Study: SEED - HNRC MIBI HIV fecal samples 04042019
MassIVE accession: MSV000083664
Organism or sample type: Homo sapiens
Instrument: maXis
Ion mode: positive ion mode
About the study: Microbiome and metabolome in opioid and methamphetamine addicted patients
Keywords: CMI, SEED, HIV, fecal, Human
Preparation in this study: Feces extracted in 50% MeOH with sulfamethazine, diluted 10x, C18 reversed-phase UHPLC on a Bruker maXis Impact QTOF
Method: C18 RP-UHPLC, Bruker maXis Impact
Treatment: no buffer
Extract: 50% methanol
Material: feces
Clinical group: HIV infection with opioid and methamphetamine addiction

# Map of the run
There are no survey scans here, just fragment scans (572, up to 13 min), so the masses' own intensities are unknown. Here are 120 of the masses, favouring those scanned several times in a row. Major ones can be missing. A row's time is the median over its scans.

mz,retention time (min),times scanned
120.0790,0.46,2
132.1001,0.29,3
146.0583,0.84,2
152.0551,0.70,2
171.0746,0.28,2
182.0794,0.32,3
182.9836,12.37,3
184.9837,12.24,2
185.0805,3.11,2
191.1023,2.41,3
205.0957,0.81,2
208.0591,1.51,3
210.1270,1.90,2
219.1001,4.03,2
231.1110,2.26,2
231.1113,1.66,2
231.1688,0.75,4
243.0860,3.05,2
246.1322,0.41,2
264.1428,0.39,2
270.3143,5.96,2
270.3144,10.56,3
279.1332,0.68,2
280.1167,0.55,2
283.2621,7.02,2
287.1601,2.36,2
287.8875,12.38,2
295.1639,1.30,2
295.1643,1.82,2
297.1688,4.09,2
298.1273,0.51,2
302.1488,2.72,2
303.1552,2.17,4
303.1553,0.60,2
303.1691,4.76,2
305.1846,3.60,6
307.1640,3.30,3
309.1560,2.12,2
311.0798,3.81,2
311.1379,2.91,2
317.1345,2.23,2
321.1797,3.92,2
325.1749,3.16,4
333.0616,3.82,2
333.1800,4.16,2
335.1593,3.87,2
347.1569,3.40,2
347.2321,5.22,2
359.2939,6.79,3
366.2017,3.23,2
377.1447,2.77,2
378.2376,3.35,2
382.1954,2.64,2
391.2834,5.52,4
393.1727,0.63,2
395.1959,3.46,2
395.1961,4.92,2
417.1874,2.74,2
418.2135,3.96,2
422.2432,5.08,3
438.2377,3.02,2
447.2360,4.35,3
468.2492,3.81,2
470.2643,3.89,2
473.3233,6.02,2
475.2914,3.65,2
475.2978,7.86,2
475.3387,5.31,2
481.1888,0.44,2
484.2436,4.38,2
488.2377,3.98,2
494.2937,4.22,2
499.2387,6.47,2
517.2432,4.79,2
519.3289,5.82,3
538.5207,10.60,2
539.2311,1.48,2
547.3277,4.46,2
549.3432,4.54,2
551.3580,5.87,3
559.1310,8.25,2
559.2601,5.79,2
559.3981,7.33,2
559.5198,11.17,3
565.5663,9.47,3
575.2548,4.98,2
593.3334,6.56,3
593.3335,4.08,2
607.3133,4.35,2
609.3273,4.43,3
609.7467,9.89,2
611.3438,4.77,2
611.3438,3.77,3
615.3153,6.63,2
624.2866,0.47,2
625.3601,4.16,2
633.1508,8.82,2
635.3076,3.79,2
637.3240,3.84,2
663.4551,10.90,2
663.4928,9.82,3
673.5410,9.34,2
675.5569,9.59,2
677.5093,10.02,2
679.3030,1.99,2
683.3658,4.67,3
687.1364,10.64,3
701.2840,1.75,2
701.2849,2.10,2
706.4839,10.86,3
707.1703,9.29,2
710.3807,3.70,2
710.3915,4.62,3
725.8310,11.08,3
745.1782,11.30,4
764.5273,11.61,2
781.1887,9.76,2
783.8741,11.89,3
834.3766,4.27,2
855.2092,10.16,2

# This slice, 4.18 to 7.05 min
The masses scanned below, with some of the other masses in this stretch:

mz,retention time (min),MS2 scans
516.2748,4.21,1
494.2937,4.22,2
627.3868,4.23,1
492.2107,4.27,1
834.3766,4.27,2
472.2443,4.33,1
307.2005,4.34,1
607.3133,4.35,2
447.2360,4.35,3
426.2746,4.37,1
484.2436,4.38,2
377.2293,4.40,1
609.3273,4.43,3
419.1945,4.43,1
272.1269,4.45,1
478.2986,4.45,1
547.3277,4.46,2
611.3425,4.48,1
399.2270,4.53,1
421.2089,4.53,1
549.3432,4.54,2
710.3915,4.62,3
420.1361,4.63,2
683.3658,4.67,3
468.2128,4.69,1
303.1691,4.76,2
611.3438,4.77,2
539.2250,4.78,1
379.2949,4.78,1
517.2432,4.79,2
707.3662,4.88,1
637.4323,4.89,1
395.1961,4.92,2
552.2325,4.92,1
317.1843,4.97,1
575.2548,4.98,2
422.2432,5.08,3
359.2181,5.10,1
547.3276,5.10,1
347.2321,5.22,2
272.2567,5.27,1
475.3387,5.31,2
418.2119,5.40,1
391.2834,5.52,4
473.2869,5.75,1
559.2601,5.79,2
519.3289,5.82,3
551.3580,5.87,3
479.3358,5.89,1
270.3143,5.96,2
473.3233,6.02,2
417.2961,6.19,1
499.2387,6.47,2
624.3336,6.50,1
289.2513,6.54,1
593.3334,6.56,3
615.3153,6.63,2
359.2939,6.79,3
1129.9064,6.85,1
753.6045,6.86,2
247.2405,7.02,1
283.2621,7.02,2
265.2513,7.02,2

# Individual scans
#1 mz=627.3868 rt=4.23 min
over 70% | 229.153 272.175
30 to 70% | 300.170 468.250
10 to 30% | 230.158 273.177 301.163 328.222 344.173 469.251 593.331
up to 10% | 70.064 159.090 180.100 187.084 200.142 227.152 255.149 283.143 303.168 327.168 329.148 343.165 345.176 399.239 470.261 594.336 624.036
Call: Ion C33H51N6O6+, likely [M+H]+ of C33H50N6O6; structure open. Class: Polypeptides.
Fragment ions: 70.064 C4H8N+; 159.090 C10H11N2+; 180.100 C10H14NO2+; 187.084 C11H11N2O+; 200.142 C14H18N+; 227.152 C15H19N2+; 229.153 C11H21N2O3+; 303.168 C17H23N2O3+; 344.173 C22H22N3O+

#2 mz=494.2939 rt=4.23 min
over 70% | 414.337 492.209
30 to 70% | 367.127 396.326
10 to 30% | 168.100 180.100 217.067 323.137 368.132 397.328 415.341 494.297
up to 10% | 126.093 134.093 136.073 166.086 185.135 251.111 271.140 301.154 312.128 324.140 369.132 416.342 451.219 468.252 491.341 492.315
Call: Ion formula probably C27H44NO5S+. A better scan would help confirm this. Some main peaks are unassigned, so the spectrum may be mixed.

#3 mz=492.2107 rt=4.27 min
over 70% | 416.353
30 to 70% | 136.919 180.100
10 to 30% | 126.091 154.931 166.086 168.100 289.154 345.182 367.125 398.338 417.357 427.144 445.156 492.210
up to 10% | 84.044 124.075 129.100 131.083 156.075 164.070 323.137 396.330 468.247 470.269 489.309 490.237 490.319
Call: Small ions: 131.083 C10H11+, 126.091 C7H12NO+, 124.075 C7H10NO+, 84.044 C4H6NO+.

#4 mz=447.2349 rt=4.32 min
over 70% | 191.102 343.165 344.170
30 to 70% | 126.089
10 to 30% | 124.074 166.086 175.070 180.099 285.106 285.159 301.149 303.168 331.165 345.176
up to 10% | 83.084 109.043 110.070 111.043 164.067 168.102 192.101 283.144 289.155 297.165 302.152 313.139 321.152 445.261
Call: Tentatively pravastatin, CCC(C)C(=O)OC1CC(O)C=C2C=CC(C)C(CCC(O)CC(O)CC(=O)O)C21 or a related isomer (C23H36O7, [M+Na]+). A better scan would help confirm this.
Candidates for C23H36O7 [M+Na]+, with the chance of each: pravastatin, CCC(C)C(=O)OC1CC(O)C=C2C=CC(C)C(CCC(O)CC(O)CC(=O)O)C21 (0.22); CCC(C)C(=O)OC1CC=CC2=CC(O)C(C)C(CCC(O)CC(O)CC(=O)O)C21 (0.09); CCC(C)C(=O)OC1(O)CC(O)C=C2C=CC(C)C(CCCCC(O)CC(=O)O)C21 (0.06); CC(C)CC(=O)OC1CC(O)C=C2C=CC(C)C(CCC(O)CC(O)CC(=O)O)C21 (0.04); not listed (0.59)
Fragment ions: 83.084 C6H11+; 111.043 C6H7O2+; 175.070 C9H12NaO2+; 191.102 C10H16NaO2+; 285.106 C15H18NaO4+; 289.155 C21H21O+; 313.139 C17H22NaO4+

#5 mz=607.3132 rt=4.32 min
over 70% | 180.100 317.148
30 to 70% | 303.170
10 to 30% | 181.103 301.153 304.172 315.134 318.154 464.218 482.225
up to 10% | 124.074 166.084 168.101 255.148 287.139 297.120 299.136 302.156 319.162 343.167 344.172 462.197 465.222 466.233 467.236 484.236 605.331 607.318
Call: Ion C33H43N4O7+, likely [M+H]+ of C33H42N4O7; structure open. Class: Tetrapyrroles and derivatives.
Fragment ions: 124.074 C7H10NO+; 166.084 C9H12NO2+; 168.101 C9H14NO2+; 180.100 C10H14NO2+; 297.120 C17H17N2O3+; 301.153 C17H21N2O3+; 315.134 C22H19O2+; 317.148 C17H21N2O4+; 462.197 C26H28N3O5+; 464.218 C31H30NO3+; 466.233 C31H32NO3+; 467.236 C28H35O6+; 484.236 C26H34N3O6+

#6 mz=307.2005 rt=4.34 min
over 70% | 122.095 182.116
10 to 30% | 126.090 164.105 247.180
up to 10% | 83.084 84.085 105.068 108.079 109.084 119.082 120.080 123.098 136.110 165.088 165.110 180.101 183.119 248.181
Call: Ion formula probably C17H27N2O3+.
Fragment ions: 108.079 C7H10N+; 122.095 C8H12N+; 126.090 C7H12NO+; 136.110 C9H14N+; 164.105 C10H14NO+; 165.088 C10H13O2+; 180.101 C10H14NO2+; 182.116 C10H16NO2+

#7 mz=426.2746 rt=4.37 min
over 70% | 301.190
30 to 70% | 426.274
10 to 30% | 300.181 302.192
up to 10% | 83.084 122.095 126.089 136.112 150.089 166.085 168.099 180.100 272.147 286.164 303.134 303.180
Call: Ranked ion formulas (unconfirmed): C25H36N3O3+, score 0.26. Small ions: 122.095 C8H12N+.

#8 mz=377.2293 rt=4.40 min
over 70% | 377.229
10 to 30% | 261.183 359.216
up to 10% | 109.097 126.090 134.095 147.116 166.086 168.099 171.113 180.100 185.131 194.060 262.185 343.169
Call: Losses from the precursor: H2O to 359.216. Small ions: 147.116 C11H15+, 134.095 C9H12N+.

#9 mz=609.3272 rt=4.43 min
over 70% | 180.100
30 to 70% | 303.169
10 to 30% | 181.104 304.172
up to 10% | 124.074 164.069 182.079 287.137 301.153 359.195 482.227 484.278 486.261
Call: Ion C33H45N4O7+, likely [M+H]+ of C33H44N4O7; structure open. Class: Tetrapyrroles and derivatives.
Fragment ions: 124.074 C7H10NO+; 164.069 C9H10NO2+; 180.100 C10H14NO2+; 182.079 C9H12NO3+; 303.169 C17H23N2O3+

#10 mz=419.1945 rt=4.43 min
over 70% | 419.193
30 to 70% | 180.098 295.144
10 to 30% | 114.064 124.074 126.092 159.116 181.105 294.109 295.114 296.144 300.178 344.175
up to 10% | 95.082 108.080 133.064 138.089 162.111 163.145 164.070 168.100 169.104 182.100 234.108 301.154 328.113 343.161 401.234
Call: Small ions: 162.111 C7H16NO3+, 159.116 C12H15+, 114.064 C4H8N3O+, 108.080 C7H10N+.

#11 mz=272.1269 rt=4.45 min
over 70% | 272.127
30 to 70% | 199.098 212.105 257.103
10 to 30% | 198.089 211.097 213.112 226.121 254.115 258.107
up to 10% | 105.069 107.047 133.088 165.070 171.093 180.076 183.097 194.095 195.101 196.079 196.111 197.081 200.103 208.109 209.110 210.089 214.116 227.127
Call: Ion C16H18NO3+, likely [M+H]+ of C16H17NO3; structure open.
Fragment ions: 105.069 C8H9+; 107.047 C7H7O+; 194.095 C14H12N+; 195.101 C11H15O3+; 196.111 C14H14N+; 198.089 C13H12NO+; 199.098 C13H13NO+•; 208.109 C15H14N+; 210.089 C14H12NO+; 211.097 C14H13NO+•; 212.105 C14H14NO+; 213.112 C14H15NO+•; 226.121 C15H16NO+; 254.115 C16H16NO2+; 257.103 C15H15NO3+•; 272.127 C16H18NO3+ precursor

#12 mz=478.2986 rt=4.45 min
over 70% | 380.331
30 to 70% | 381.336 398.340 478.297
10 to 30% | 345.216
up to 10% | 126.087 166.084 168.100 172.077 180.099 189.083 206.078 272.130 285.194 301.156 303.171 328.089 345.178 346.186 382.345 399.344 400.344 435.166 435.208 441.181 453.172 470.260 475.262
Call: Ion formula probably C27H44NO4S+.

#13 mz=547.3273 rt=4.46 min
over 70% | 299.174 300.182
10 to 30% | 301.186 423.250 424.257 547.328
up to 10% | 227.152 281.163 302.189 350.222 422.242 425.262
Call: Ion C32H43N4O4+, likely [M+H]+ of C32H42N4O4; structure open.
Fragment ions: 300.182 C18H24N2O2+•; 422.242 C30H32NO+; 423.250 C27H35O4+; 547.328 C32H43N4O4+ precursor

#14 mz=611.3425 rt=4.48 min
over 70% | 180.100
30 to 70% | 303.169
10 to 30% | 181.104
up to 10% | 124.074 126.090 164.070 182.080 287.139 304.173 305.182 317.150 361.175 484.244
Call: Ion C33H47N4O7+, likely [M+H]+ of C33H46N4O7; structure open.
Fragment ions: 124.074 C7H10NO+; 180.100 C10H14NO2+; 182.080 C9H12NO3+; 484.244 C31H34NO4+

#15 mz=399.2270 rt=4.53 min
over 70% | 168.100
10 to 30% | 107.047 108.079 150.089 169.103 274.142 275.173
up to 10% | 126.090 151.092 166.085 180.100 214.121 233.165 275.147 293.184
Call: Ion C23H31N2O4+, likely [M+H]+ of C23H30N2O4; structure open.
Fragment ions: 107.047 C7H7O+; 108.079 C7H10N+; 126.090 C7H12NO+; 150.089 C9H12NO+; 168.100 C9H14NO2+; 274.142 C16H20NO3+; 275.173 C16H23N2O2+; 293.184 C16H25N2O3+

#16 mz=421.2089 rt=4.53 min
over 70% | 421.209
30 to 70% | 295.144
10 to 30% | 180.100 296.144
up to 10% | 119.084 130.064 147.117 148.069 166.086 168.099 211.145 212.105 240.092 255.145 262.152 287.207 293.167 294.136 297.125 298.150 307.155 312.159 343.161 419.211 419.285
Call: Appears at about the same time as scan 15, and together they fit one molecule, C23H30N2O4, as [M+H]+ there and [M+Na]+ here. Going by this scan only: Losses from the precursor: C6H6 to 343.161. Small ions: 130.064 C9H8N+, 119.084 C9H11+.

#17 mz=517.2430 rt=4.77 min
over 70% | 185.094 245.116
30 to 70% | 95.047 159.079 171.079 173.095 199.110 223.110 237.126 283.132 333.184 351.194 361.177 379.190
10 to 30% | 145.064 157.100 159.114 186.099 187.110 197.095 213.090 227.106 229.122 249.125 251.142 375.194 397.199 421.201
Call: Ion C28H37O9+, likely [M+H]+ of C28H36O9; structure open.
Fragment ions: 95.047 C6H7O+; 145.064 C10H9O+; 157.100 C12H13+; 159.079 C11H11O+; 159.114 C12H15+; 171.079 C12H11O+; 173.095 C12H13O+; 185.094 C13H13O+; 187.110 C13H15O+; 199.110 C14H15O+; 213.090 C14H13O2+; 223.110 C16H15O+; 237.126 C17H17O+; 245.116 C15H17O3+; 249.125 C18H17O+; 251.142 C18H19O+; 351.194 C23H27O3+; 375.194 C25H27O3+; 397.199 C24H29O5+

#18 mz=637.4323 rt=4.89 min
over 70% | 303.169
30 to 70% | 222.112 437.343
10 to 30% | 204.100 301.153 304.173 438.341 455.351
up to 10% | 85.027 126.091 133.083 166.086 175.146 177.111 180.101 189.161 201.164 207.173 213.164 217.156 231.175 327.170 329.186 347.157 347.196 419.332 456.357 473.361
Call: Ion C36H61O9+, likely [M+H]+ of C36H60O9; structure open. A better scan would help confirm this.
Fragment ions: 85.027 C4H5O2+; 175.146 C13H19+; 189.161 C14H21+; 207.173 C14H23O+; 217.156 C15H21O+; 303.169 C22H23O+; 327.170 C24H23O+; 329.186 C24H25O+; 347.196 C24H27O2+; 419.332 C23H47O6+; 437.343 C23H49O7+

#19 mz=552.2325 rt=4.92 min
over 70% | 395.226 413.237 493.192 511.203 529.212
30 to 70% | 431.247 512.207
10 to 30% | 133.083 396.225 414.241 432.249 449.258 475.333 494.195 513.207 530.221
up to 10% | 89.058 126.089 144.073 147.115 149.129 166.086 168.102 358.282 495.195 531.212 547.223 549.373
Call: Ranked ion formulas (unconfirmed): C25H40NNaO9P+, score 0.11. Small ions: 147.115 C11H15+, 89.058 C4H9O2+.

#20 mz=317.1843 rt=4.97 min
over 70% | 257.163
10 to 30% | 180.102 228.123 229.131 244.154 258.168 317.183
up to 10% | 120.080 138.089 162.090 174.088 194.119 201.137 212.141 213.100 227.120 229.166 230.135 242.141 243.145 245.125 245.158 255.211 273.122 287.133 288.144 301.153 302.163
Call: Ion C18H25N2O3+, likely [M+H]+ of C18H24N2O3; structure open.
Fragment ions: 162.090 C10H12NO+; 174.088 C11H12NO+; 228.123 C14H16N2O+•; 229.131 C14H17N2O+; 244.154 C15H20N2O+•; 257.163 C16H21N2O+; 273.122 C15H17N2O3+; 301.153 C17H21N2O3+; 317.183 C18H25N2O3+ precursor

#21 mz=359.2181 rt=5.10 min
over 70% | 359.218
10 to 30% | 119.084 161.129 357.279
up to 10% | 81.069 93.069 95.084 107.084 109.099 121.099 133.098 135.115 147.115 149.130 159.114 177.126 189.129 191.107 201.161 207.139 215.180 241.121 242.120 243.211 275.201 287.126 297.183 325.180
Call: Ion C20H32NaO4+, likely [M+Na]+ of C20H32O4; structure open.
Candidates for C20H32O4 [M+Na]+, with the chance of each: CC12CCC(O)CC1CCC1C2CC(O)C2(C)C(C(=O)O)CCC12 (0.06); CC1(C(=O)O)CCCC2(C)C3CCC4CC3(CCC12)CC4(O)CO (0.06); not listed (0.88)
Fragment ions: 81.069 C6H9+; 93.069 C7H9+; 95.084 C7H11+; 107.084 C8H11+; 119.084 C9H11+; 135.115 C10H15+; 147.115 C11H15+; 177.126 C12H17O+; 201.161 C15H21+; 359.218 C20H32NaO4+ precursor

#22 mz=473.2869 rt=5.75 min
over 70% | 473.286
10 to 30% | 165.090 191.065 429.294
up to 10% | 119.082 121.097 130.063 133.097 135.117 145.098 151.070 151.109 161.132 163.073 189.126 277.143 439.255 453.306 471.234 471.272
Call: Ion formula probably C26H42NaO6+. This ion alone may not settle the call.
Fragment ions: 151.070 C7H12NaO2+; 151.109 C10H15O+; 163.073 C10H11O2+; 165.090 C10H13O2+; 189.126 C13H17O+; 191.065 C9H12NaO3+; 429.294 C25H42NaO4+; 473.286 C26H42NaO6+ precursor

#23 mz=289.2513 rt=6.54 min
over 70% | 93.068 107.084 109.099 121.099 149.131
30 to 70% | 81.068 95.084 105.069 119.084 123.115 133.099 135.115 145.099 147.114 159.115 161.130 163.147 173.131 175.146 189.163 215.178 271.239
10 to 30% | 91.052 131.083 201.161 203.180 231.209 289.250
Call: Composition C20H33O+; not identified further.
Fragment ions: 81.068 C6H9+; 91.052 C7H7+; 95.084 C7H11+; 105.069 C8H9+; 107.084 C8H11+; 109.099 C8H13+; 119.084 C9H11+; 121.099 C9H13+; 123.115 C9H15+; 133.099 C10H13+; 135.115 C10H15+; 145.099 C11H13+; 149.131 C11H17+; 159.115 C12H15+; 161.130 C12H17+; 163.147 C12H19+; 173.131 C13H17+; 175.146 C13H19+; 201.161 C15H21+; 215.178 C16H23+; 231.209 C17H27+; 271.239 C20H31+; 289.250 C20H33O+ precursor

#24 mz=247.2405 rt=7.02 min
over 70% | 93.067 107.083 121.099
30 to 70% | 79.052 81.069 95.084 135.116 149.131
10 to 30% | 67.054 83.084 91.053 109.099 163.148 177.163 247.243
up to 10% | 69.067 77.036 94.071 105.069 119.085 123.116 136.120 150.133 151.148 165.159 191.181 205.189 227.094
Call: Composition C18H31+; not identified further.
Candidates, with the chance of each: octadeca-7,9,12-trien-6-ol, CCCCCC=CCC=CC=CC(O)CCCCC as [M+H-H2O]+ (0.13); octadeca-9,12,15-trien-8-ol, CCC=CCC=CCC=CC(O)CCCCCCC as [M+H-H2O]+ (0.05); octadeca-3,6,9,12-tetraene, CCC=CCC=CCC=CCC=CCCCCC as [M+H]+ (0.03); not listed (0.79)
Fragment ions: 67.054 C5H7+; 81.069 C6H9+; 83.084 C6H11+; 91.053 C7H7+; 95.084 C7H11+; 105.069 C8H9+; 109.099 C8H13+; 119.085 C9H11+; 121.099 C9H13+; 123.116 C9H15+; 135.116 C10H15+; 149.131 C11H17+; 177.163 C13H21+

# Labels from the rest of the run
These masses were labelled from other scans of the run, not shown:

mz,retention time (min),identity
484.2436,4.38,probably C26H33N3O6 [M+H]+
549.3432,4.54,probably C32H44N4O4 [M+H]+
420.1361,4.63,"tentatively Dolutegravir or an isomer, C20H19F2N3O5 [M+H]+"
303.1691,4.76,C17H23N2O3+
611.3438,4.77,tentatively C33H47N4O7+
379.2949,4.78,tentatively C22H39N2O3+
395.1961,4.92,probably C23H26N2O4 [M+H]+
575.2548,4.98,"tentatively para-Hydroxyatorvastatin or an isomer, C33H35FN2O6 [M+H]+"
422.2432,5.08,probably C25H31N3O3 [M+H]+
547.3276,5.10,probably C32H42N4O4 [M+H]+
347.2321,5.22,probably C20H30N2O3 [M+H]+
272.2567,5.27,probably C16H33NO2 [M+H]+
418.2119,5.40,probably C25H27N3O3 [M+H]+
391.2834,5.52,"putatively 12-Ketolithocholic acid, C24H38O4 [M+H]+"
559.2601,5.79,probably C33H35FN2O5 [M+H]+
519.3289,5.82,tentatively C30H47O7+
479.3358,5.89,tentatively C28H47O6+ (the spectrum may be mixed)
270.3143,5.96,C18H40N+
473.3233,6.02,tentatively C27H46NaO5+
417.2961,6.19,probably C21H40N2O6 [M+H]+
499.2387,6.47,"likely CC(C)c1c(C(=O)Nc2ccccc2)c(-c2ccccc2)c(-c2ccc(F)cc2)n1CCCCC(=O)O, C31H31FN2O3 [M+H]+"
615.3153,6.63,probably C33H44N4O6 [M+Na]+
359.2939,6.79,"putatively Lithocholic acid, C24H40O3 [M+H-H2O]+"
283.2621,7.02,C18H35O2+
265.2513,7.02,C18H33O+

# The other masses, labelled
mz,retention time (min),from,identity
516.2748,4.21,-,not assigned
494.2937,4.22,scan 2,tentatively C27H44NO5S+ (the spectrum may be mixed)
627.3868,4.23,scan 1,probably C33H50N6O6 [M+H]+
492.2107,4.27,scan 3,not assigned
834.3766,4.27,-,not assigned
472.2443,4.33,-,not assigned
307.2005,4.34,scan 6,tentatively C17H27N2O3+
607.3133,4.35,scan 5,probably C33H42N4O7 [M+H]+
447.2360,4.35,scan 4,"tentatively pravastatin or an isomer, C23H36O7 [M+Na]+"
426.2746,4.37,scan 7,not assigned
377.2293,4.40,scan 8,not assigned
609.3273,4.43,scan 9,probably C33H44N4O7 [M+H]+
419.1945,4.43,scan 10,not assigned
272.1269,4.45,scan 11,probably C16H17NO3 [M+H]+
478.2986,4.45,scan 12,tentatively C27H44NO4S+
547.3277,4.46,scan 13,probably C32H42N4O4 [M+H]+
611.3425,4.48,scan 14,probably C33H46N4O7 [M+H]+
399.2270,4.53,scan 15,probably C23H30N2O4 [M+H]+
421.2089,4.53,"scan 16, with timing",probably [M+Na]+ of the molecule that gives 399.2270 (C23H30N2O4)
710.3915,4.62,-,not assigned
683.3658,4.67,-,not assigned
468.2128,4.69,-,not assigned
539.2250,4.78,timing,probably [M+Na]+ of the molecule that gives 517.2432 (C28H36O9)
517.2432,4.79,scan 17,probably C28H36O9 [M+H]+
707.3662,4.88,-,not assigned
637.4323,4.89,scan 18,probably C36H60O9 [M+H]+
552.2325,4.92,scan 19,not assigned
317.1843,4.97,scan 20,probably C18H24N2O3 [M+H]+
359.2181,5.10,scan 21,probably C20H32O4 [M+Na]+
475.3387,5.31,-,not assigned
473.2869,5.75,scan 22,tentatively C26H42NaO6+
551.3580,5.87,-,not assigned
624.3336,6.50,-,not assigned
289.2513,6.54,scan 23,C20H33O+
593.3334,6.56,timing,probably [M+H]+ of the molecule that gives 615.3153 (C33H44N4O6)
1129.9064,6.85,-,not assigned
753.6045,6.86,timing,probably [2M+H]+ of the molecule that gives 359.2939 (putatively Lithocholic acid)
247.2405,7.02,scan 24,C18H31+

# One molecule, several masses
- At 4.53 min, 2 masses probably come from one molecule, C23H30N2O4: 399.2270 [M+H]+ and 421.2089 [M+Na]+.
- At 4.79 min, 2 masses probably come from one molecule, C28H36O9: 517.2432 [M+H]+ and 539.2250 [M+Na]+.
- At 6.63 min, 2 masses probably come from one molecule, C33H44N4O6: 615.3153 [M+Na]+ and 593.3334 [M+H]+.
- At 6.79 min, 2 masses probably come from one molecule, putatively Lithocholic acid (C24H40O3): 359.2939 [M+H-H2O]+ and 753.6045 [2M+H]+.